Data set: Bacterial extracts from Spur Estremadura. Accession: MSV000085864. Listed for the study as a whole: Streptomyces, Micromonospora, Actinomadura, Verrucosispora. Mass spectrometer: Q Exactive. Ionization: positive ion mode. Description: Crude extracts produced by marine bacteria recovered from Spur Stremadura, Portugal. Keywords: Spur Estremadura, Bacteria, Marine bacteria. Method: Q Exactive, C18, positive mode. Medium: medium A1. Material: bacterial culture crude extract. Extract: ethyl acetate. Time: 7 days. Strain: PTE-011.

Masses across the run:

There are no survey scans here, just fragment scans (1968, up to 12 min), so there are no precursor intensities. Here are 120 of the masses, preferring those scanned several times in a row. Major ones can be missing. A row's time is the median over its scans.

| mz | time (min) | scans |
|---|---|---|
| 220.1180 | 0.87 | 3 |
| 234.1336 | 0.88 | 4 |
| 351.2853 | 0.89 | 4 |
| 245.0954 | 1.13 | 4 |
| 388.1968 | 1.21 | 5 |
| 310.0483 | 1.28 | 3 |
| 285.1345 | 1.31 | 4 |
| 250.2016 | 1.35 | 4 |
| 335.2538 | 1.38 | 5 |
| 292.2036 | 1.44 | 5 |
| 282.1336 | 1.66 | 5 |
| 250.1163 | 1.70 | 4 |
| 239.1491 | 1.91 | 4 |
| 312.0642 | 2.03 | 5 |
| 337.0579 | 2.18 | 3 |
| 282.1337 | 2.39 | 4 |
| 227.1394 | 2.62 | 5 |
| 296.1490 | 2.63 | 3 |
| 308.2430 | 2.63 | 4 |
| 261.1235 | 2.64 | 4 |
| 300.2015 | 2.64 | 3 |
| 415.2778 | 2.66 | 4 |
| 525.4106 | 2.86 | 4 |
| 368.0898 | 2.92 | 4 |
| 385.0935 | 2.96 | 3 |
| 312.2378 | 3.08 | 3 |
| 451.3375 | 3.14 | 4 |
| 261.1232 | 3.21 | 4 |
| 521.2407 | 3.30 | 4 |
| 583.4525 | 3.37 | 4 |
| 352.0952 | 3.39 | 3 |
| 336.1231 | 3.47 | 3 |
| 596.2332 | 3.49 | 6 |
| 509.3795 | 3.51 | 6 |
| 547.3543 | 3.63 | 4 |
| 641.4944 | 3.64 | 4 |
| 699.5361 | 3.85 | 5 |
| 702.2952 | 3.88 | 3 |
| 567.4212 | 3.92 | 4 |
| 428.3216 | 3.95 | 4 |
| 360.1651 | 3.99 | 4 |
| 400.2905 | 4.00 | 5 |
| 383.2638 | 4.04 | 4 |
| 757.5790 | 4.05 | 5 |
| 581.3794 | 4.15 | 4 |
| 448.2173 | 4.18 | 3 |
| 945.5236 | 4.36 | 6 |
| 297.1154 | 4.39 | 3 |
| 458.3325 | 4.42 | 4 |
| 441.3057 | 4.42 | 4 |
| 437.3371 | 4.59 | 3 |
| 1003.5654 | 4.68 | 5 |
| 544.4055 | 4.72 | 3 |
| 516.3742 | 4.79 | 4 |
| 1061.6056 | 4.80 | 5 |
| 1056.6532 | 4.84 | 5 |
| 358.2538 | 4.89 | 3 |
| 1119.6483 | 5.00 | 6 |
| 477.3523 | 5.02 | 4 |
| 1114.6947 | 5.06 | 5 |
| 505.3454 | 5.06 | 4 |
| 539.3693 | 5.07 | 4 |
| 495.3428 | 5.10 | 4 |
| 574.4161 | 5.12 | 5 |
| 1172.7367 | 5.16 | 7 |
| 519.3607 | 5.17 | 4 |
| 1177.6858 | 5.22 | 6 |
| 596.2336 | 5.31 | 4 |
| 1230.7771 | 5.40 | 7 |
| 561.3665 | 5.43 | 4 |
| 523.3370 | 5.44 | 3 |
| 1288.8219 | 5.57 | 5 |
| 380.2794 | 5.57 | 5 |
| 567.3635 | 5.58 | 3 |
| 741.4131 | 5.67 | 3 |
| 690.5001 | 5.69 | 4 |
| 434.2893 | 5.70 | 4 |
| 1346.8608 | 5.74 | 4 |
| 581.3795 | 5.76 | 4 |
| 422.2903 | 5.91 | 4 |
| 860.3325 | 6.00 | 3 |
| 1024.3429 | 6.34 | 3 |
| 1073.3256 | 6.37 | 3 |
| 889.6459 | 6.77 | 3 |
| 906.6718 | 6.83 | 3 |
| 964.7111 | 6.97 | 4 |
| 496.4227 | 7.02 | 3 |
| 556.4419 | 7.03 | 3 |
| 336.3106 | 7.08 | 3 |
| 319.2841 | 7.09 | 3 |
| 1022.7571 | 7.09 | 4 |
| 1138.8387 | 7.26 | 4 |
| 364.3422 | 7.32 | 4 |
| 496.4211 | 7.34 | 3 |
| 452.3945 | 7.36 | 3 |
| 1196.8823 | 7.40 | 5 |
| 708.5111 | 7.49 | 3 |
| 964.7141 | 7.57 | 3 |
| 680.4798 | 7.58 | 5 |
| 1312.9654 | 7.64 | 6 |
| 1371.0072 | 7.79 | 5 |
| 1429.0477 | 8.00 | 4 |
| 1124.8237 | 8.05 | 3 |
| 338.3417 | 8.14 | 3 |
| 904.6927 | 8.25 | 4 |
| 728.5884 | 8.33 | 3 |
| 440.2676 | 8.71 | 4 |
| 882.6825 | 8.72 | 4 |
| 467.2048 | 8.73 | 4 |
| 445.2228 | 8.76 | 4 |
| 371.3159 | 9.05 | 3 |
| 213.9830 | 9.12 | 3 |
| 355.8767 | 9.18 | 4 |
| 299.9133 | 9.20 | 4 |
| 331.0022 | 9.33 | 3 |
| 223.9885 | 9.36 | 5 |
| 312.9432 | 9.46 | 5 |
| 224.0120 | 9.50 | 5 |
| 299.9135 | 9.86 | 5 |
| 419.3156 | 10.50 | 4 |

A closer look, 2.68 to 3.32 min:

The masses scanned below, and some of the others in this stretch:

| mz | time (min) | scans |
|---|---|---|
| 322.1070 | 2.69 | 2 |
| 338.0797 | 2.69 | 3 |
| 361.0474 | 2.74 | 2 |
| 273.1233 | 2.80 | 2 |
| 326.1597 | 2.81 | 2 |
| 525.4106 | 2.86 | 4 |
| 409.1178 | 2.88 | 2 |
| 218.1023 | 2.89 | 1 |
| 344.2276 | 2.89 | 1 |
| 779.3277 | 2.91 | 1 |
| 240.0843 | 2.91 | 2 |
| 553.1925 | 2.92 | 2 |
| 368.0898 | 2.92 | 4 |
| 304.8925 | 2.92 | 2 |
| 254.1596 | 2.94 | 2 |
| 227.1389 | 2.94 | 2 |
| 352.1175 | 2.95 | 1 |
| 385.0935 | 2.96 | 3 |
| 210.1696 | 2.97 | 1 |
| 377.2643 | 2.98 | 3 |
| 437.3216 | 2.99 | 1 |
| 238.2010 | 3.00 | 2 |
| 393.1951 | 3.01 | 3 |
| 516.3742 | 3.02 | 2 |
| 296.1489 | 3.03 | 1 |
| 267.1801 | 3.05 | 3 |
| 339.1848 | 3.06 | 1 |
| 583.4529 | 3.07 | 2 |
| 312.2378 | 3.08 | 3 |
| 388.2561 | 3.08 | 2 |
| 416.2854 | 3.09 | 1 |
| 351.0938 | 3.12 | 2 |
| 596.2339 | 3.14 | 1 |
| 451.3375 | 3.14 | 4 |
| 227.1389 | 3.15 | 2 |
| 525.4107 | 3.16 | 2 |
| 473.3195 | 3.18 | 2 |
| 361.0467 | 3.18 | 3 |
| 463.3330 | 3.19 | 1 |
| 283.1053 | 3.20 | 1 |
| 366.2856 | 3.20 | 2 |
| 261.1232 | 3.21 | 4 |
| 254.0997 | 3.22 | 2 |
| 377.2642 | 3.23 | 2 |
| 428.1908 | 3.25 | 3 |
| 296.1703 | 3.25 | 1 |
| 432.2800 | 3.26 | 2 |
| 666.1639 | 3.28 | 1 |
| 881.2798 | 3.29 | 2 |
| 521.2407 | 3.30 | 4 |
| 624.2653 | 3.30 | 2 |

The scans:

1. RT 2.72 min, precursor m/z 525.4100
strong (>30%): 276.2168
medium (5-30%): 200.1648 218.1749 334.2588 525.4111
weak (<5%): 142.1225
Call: Likely formula C26H56N2O8 ([M+H]+, ion C26H57N2O8+). Class: Organooxygen compounds.
Ranked candidates for C26H56N2O8 [M+H]+:
0.48 CC(O)COC(C)CN(CCN(CC(C)OCC(C)O)CC(C)OCC(C)O)CC(C)OCC(C)O
0.04 CC(CO)OCC(C)N(CCN(CC(C)OC(C)CO)C(C)COC(C)CO)CC(C)OC(C)CO
0.48 something else
Peak formulas, by exact mass:
m/z 525.4111 C26H57N2O8+ precursor
m/z 334.2588 C17H36NO5+ loss of C9H21NO3
m/z 276.2168 C14H30NO4+
m/z 218.1749 C11H24NO3+
m/z 200.1648 C11H22NO2+
m/z 142.1225 C8H16NO+

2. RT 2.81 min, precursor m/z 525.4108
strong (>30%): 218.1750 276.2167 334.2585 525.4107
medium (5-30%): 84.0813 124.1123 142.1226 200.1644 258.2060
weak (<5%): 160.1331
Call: Likely formula C26H56N2O8 ([M+H]+, ion C26H57N2O8+). Class: Organooxygen compounds.
Ranked candidates for C26H56N2O8 [M+H]+:
0.48 CC(O)COC(C)CN(CCN(CC(C)OCC(C)O)CC(C)OCC(C)O)CC(C)OCC(C)O
0.04 CC(CO)OCC(C)N(CCN(CC(C)OC(C)CO)C(C)COC(C)CO)CC(C)OC(C)CO
0.48 something else
Peak formulas, by exact mass:
m/z 525.4107 C26H57N2O8+ precursor
m/z 334.2585 C17H36NO5+ loss of C9H21NO3
m/z 276.2167 C14H30NO4+
m/z 258.2060 C14H28NO3+
m/z 218.1750 C11H24NO3+
m/z 200.1644 C11H22NO2+
m/z 160.1331 C8H18NO2+
m/z 142.1226 C8H16NO+
m/z 124.1123 C8H14N+
m/z 84.0813 C5H10N+

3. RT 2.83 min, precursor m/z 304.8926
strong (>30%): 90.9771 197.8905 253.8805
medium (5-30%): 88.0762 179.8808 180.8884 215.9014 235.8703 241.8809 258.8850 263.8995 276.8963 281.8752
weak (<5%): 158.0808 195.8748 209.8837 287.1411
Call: Likely inorganic or metal-containing ion.

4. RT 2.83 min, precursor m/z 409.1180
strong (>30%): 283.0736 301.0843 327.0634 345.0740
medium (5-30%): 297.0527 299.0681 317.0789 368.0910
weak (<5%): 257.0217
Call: Likely iron adduct ion: FeC18H27NO6+.

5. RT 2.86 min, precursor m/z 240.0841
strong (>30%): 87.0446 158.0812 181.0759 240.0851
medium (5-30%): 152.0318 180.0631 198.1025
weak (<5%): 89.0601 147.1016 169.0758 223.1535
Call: Likely formula C9H15NO5 ([M+Na]+, ion C9H15NNaO5+). Class: Carboxylic acids and derivatives.
Peak formulas, by exact mass:
m/z 240.0851 C9H15NNaO5+ precursor
m/z 180.0631 C7H11NNaO3+ loss of C2H4O2
m/z 158.0812 C7H12NO3+ loss of C2H3NaO2
m/z 152.0318 C5H7NNaO3+ loss of C4H8O2
m/z 147.1016 C7H15O3+ loss of C2NNaO2
m/z 89.0601 C4H9O2+ loss of C5H6NNaO3
m/z 87.0446 C4H7O2+ loss of C5H8NNaO3

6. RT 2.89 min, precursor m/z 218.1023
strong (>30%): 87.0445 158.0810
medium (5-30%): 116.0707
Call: Elutes with scan 5, and the two masses fit one molecule, C9H15NO5, as [M+Na]+ there and [M+H]+ here. That would make the ion C9H16NO5+.
Ranked candidates for C9H15NO5 [M+H]+:
0.07 CC(=O)OCCN1CC(O)CC1C(=O)O (in silico)
0.04 2-[2-acetyloxyethyl(formyl)amino]ethyl acetate, CC(=O)OCCN(C=O)CCOC(C)=O
0.89 something else
Peak formulas, by exact mass:
m/z 158.0810 C7H12NO3+ loss of C2H4O2
m/z 116.0707 C5H10NO2+ loss of C4H6O3
m/z 87.0445 C4H7O2+ loss of C5H9NO3

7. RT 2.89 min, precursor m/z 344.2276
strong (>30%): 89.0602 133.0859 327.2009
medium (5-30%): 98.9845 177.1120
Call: Best structure, with high confidence: heptaethylene glycol, OCCOCCOCCOCCOCCOCCOCCO (C14H30O8, [M+NH4]+).
Ranked candidates for C14H30O8 [M+NH4]+:
0.96 heptaethylene glycol, OCCOCCOCCOCCOCCOCCOCCO
0.04 something else
Peak formulas, by exact mass:
m/z 327.2009 C14H31O8+ loss of NH3
m/z 177.1120 C8H17O4+ (piece *CCOCCOCCOCCO)
m/z 133.0859 C6H13O3+ (piece *CCOCCOCCO)
m/z 89.0602 C4H9O2+ (piece *CCOCCO)

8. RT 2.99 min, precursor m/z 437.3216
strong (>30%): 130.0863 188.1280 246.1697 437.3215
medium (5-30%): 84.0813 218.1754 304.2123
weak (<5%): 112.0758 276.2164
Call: Low-mass fragments fit 130.0863 C6H12NO2+, 84.0813 C5H10N+. Ranked ion formulas (unconfirmed): C21H45N2O7+ 0.09. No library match.

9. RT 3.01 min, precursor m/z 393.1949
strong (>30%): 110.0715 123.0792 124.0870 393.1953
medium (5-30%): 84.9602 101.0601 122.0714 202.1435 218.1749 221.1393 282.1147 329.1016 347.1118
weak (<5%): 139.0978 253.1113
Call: Low-mass fragments fit 124.0870 C6H10N3+, 122.0714 C6H8N3+, 110.0715 C5H8N3+, 101.0601 C5H9O2+. Formula: undetermined. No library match.

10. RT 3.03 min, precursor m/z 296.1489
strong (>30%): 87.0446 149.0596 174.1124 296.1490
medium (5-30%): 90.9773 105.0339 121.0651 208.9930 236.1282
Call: Ion formula probably C15H22NO5+.
Peak formulas, by exact mass:
m/z 296.1490 C15H22NO5+ precursor
m/z 236.1282 C13H18NO3+ loss of C2H4O2
m/z 174.1124 C8H16NO3+ loss of C7H6O2
m/z 149.0596 C9H9O2+ loss of C6H13NO3
m/z 121.0651 C8H9O+ loss of C7H13NO4
m/z 105.0339 C7H5O+ loss of C8H17NO4
m/z 87.0446 C4H7O2+

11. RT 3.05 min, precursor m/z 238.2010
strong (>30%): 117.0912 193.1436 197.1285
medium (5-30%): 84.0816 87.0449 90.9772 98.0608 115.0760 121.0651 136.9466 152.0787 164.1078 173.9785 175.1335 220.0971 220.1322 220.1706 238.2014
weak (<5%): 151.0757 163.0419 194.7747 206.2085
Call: Ion formula probably C11H28NO4+. A better scan would help confirm this.
Peak formulas, by exact mass:
m/z 238.2014 C11H28NO4+ precursor
m/z 193.1436 C9H21O4+ loss of C2H7N
m/z 175.1335 C9H19O3+
m/z 117.0912 C6H13O2+
m/z 115.0760 C6H11O2+
m/z 87.0449 C4H7O2+

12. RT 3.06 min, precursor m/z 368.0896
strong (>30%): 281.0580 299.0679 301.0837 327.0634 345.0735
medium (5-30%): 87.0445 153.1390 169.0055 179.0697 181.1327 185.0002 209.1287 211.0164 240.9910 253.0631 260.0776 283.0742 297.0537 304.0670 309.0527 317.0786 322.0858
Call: Neutral losses: CH2O2 to 322.0858. Low-mass fragments fit 153.1390 C9H17N2+, 87.0445 C4H7O2+. Formula: undetermined. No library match.

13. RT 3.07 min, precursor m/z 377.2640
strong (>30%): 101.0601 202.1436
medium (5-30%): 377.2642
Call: Ranked ion formulas (unconfirmed): C18H37N2O6+ 0.62. Assuming C18H37N2O6+: peaks explained: 202.1436 C10H20NO3+, 101.0601 C5H9O2+. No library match.

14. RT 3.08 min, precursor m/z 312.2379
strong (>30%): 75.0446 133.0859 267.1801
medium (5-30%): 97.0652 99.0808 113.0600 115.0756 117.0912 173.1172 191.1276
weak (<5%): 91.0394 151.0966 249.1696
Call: Likely formula C14H30O6 ([M+NH4]+, ion C14H34NO6+).
Peak formulas, by exact mass:
m/z 267.1801 C12H27O6+ loss of C2H7N
m/z 249.1696 C12H25O5+
m/z 151.0966 C6H15O4+ loss of C8H19NO2
m/z 133.0859 C6H13O3+
m/z 117.0912 C6H13O2+
m/z 115.0756 C6H11O2+
m/z 113.0600 C6H9O2+
m/z 99.0808 C6H11O+
m/z 97.0652 C6H9O+
m/z 91.0394 C3H7O3+
m/z 75.0446 C3H7O2+

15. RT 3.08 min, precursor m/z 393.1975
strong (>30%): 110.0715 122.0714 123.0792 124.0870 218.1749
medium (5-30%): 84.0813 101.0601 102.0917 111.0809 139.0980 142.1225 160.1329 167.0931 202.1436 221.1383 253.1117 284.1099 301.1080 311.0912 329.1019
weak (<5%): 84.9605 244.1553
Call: Low-mass fragments fit 167.0931 C7H11N4O+, 139.0980 C6H11N4+, 124.0870 C6H10N3+, 122.0714 C6H8N3+, 111.0809 C7H11O+, 110.0715 C5H8N3+, 102.0917 C5H12NO+, 101.0601 C5H9O2+, 84.0813 C5H10N+. Ranked ion formulas (unconfirmed): C15H29N4O8+ 0.13. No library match.

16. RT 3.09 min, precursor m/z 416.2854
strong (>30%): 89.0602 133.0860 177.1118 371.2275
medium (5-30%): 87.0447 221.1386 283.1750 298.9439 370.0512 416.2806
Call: Likely formula C18H38O9 ([M+NH4]+, ion C18H42NO9+).
Ranked candidates for C18H38O9 [M+NH4]+:
0.24 3,6,9,12,15,18,21,24-octaoxahexacosan-1-ol, CCOCCOCCOCCOCCOCCOCCOCCOCCO
0.76 something else
Peak formulas, by exact mass:
m/z 371.2275 C16H35O9+ loss of C2H7N
m/z 283.1750 C12H27O7+ loss of C6H15NO2
m/z 221.1386 C10H21O5+
m/z 177.1118 C8H17O4+
m/z 133.0860 C6H13O3+
m/z 89.0602 C4H9O2+
m/z 87.0447 C4H7O2+

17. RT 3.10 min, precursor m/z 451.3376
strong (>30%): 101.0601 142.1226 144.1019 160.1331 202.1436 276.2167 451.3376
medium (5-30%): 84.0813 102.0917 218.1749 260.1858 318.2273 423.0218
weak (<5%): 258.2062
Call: Low-mass fragments fit 102.0917 C5H12NO+, 101.0601 C5H9O2+, 84.0813 C5H10N+. Ranked ion formulas (unconfirmed): C22H47N2O7+ 0.44. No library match.

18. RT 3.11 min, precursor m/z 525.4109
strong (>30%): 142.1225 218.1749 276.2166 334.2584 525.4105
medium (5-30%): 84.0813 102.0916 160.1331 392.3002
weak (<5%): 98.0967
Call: Likely formula C26H56N2O8 ([M+H]+, ion C26H57N2O8+). Class: Organooxygen compounds.
Ranked candidates for C26H56N2O8 [M+H]+:
0.48 CC(O)COC(C)CN(CCN(CC(C)OCC(C)O)CC(C)OCC(C)O)CC(C)OCC(C)O
0.04 CC(CO)OCC(C)N(CCN(CC(C)OC(C)CO)C(C)COC(C)CO)CC(C)OC(C)CO
0.48 something else
Peak formulas, by exact mass:
m/z 525.4105 C26H57N2O8+ precursor
m/z 392.3002 C20H42NO6+ loss of C6H15NO2
m/z 334.2584 C17H36NO5+ loss of C9H21NO3
m/z 276.2166 C14H30NO4+
m/z 218.1749 C11H24NO3+
m/z 160.1331 C8H18NO2+
m/z 142.1225 C8H16NO+
m/z 102.0916 C5H12NO+
m/z 98.0967 C6H12N+
m/z 84.0813 C5H10N+

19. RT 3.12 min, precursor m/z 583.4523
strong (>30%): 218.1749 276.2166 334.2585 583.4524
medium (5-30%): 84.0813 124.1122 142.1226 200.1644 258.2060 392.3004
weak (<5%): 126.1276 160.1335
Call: Low-mass fragments fit 124.1122 C8H14N+, 84.0813 C5H10N+. Ranked ion formulas (unconfirmed): C29H63N2O9+ 0.09. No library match.

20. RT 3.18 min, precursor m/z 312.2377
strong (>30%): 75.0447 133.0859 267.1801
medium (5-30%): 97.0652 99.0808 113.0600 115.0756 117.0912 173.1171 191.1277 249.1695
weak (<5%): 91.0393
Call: Likely formula C14H30O6 ([M+NH4]+, ion C14H34NO6+).
Peak formulas, by exact mass:
m/z 267.1801 C12H27O6+ loss of C2H7N
m/z 249.1695 C12H25O5+
m/z 133.0859 C6H13O3+
m/z 117.0912 C6H13O2+
m/z 115.0756 C6H11O2+
m/z 113.0600 C6H9O2+
m/z 99.0808 C6H11O+
m/z 97.0652 C6H9O+
m/z 91.0393 C3H7O3+
m/z 75.0447 C3H7O2+

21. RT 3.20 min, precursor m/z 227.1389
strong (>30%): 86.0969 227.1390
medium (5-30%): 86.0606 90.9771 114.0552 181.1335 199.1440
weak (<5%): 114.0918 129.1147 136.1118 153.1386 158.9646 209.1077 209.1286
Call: Likely formula C11H18N2O3 ([M+H]+, ion C11H19N2O3+). Class: Carboxylic acids and derivatives.
Ranked candidates for C11H18N2O3 [M+H]+:
0.09 cyclo(L-Leu-L-4-Hyp), CC(C)CC1NC(=O)C2CC(O)CN2C1=O
0.08 CCC(C)C1NC(=O)C2CC(O)CN2C1=O
0.07 CC(C)CC1NC(=O)C2C(O)CCN2C1=O
0.03 CC(C)CC1N=C(O)C2CCC(O)N2C1=O
0.73 something else
Peak formulas, by exact mass:
m/z 227.1390 C11H19N2O3+ precursor
m/z 209.1286 C11H17N2O2+ loss of H2O
m/z 199.1440 C10H19N2O2+ loss of CO
m/z 181.1335 C10H17N2O+ loss of CH2O2
m/z 153.1386 C9H17N2+ loss of C2H2O3
m/z 136.1118 C9H14N+ loss of C2H5NO3
m/z 114.0918 C6H12NO+ loss of C5H7NO2
m/z 114.0552 C5H8NO2+ loss of C6H11NO
m/z 86.0969 C5H12N+ loss of C6H7NO3
m/z 86.0606 C4H8NO+ loss of C7H11NO2

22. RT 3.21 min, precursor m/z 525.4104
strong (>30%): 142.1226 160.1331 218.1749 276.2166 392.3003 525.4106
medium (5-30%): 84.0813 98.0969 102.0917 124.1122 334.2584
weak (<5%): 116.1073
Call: Likely formula C26H56N2O8 ([M+H]+, ion C26H57N2O8+). Class: Organooxygen compounds.
Ranked candidates for C26H56N2O8 [M+H]+:
0.48 CC(O)COC(C)CN(CCN(CC(C)OCC(C)O)CC(C)OCC(C)O)CC(C)OCC(C)O
0.04 CC(CO)OCC(C)N(CCN(CC(C)OC(C)CO)C(C)COC(C)CO)CC(C)OC(C)CO
0.48 something else
Peak formulas, by exact mass:
m/z 525.4106 C26H57N2O8+ precursor
m/z 392.3003 C20H42NO6+ loss of C6H15NO2
m/z 334.2584 C17H36NO5+ loss of C9H21NO3
m/z 276.2166 C14H30NO4+
m/z 218.1749 C11H24NO3+
m/z 160.1331 C8H18NO2+
m/z 142.1226 C8H16NO+
m/z 124.1122 C8H14N+
m/z 116.1073 C6H14NO+
m/z 102.0917 C5H12NO+
m/z 98.0969 C6H12N+
m/z 84.0813 C5H10N+

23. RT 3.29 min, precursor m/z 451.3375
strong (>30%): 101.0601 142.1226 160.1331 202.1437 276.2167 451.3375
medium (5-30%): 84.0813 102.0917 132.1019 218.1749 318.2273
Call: Ranked ion formulas (unconfirmed): C22H47N2O7+ 0.78. Assuming C22H47N2O7+: peaks explained: 318.2273 C16H32NO5+, 276.2167 C14H30NO4+, 218.1749 C11H24NO3+, 202.1437 C10H20NO3+, 160.1331 C8H18NO2+, 142.1226 C8H16NO+, 132.1019 C6H14NO2+, 102.0917 C5H12NO+, 101.0601 C5H9O2+, 84.0813 C5H10N+. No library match.

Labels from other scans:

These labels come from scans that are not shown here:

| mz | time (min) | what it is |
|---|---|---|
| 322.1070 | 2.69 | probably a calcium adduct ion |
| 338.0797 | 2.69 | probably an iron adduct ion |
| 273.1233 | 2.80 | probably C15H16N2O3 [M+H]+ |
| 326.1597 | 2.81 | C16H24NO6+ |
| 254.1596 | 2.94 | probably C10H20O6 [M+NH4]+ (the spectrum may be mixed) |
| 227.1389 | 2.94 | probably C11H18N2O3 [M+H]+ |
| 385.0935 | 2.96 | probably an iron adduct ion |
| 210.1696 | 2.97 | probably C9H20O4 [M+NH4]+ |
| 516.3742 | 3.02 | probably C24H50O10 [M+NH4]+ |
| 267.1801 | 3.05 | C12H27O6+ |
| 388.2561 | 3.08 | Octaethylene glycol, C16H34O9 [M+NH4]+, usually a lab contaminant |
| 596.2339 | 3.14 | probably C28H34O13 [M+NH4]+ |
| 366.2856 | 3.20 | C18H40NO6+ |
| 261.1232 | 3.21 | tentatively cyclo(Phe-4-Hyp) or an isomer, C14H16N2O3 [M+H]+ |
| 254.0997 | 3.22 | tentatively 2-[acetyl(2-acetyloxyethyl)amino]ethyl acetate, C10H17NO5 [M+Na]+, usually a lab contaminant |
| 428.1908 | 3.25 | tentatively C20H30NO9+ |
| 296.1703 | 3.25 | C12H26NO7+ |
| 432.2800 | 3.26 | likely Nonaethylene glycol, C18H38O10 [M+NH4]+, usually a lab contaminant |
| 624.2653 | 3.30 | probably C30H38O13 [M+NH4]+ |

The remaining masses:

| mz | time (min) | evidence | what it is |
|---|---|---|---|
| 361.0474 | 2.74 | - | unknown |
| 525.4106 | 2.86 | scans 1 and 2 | probably C26H56N2O8 [M+H]+ |
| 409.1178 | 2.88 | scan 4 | probably an iron adduct ion |
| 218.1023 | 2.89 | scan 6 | probably C9H15NO5 [M+H]+ |
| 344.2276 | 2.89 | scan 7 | heptaethylene glycol, C14H30O8 [M+NH4]+, usually a lab contaminant |
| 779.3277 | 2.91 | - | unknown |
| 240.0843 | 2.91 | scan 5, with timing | probably [M+Na]+ of the molecule that gives 218.1023 (C9H15NO5) |
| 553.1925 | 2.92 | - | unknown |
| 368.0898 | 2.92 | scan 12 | unknown |
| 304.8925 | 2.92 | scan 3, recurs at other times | probably an inorganic or metal-containing ion (perhaps background, or a peak's tail) |
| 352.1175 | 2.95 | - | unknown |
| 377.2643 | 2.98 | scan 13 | unknown |
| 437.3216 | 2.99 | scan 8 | unknown |
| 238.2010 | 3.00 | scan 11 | tentatively C11H28NO4+ |
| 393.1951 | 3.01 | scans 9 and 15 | unknown |
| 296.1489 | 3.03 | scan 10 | tentatively C15H22NO5+ |
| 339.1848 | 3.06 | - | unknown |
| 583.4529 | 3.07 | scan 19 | unknown |
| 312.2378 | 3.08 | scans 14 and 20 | probably C14H30O6 [M+NH4]+ |
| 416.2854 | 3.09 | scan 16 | probably C18H38O9 [M+NH4]+ |
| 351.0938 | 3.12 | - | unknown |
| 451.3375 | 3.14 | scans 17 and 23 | unknown |
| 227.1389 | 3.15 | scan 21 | probably C11H18N2O3 [M+H]+ |
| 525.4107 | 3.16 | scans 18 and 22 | probably C26H56N2O8 [M+H]+ |
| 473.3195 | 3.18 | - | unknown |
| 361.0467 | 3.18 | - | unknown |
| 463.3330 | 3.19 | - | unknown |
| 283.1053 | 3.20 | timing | probably [M+Na]+ of the molecule that gives 261.1232 (tentatively cyclo(Phe-4-Hyp) or an isomer) |
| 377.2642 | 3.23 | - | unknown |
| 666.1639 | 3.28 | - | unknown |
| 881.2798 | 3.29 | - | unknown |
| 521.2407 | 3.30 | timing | probably [2M+H]+ of the molecule that gives 261.1232 (tentatively cyclo(Phe-4-Hyp) or an isomer) |

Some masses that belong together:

- At 2.89 min, 2 masses probably come from one molecule, C9H15NO5: 218.1023 [M+H]+ and 240.0843 [M+Na]+.
- At 3.21 min, 3 masses probably come from one molecule, tentatively cyclo(Phe-4-Hyp) or an isomer (C14H16N2O3): 261.1232 [M+H]+, 283.1053 [M+Na]+ and 521.2407 [2M+H]+.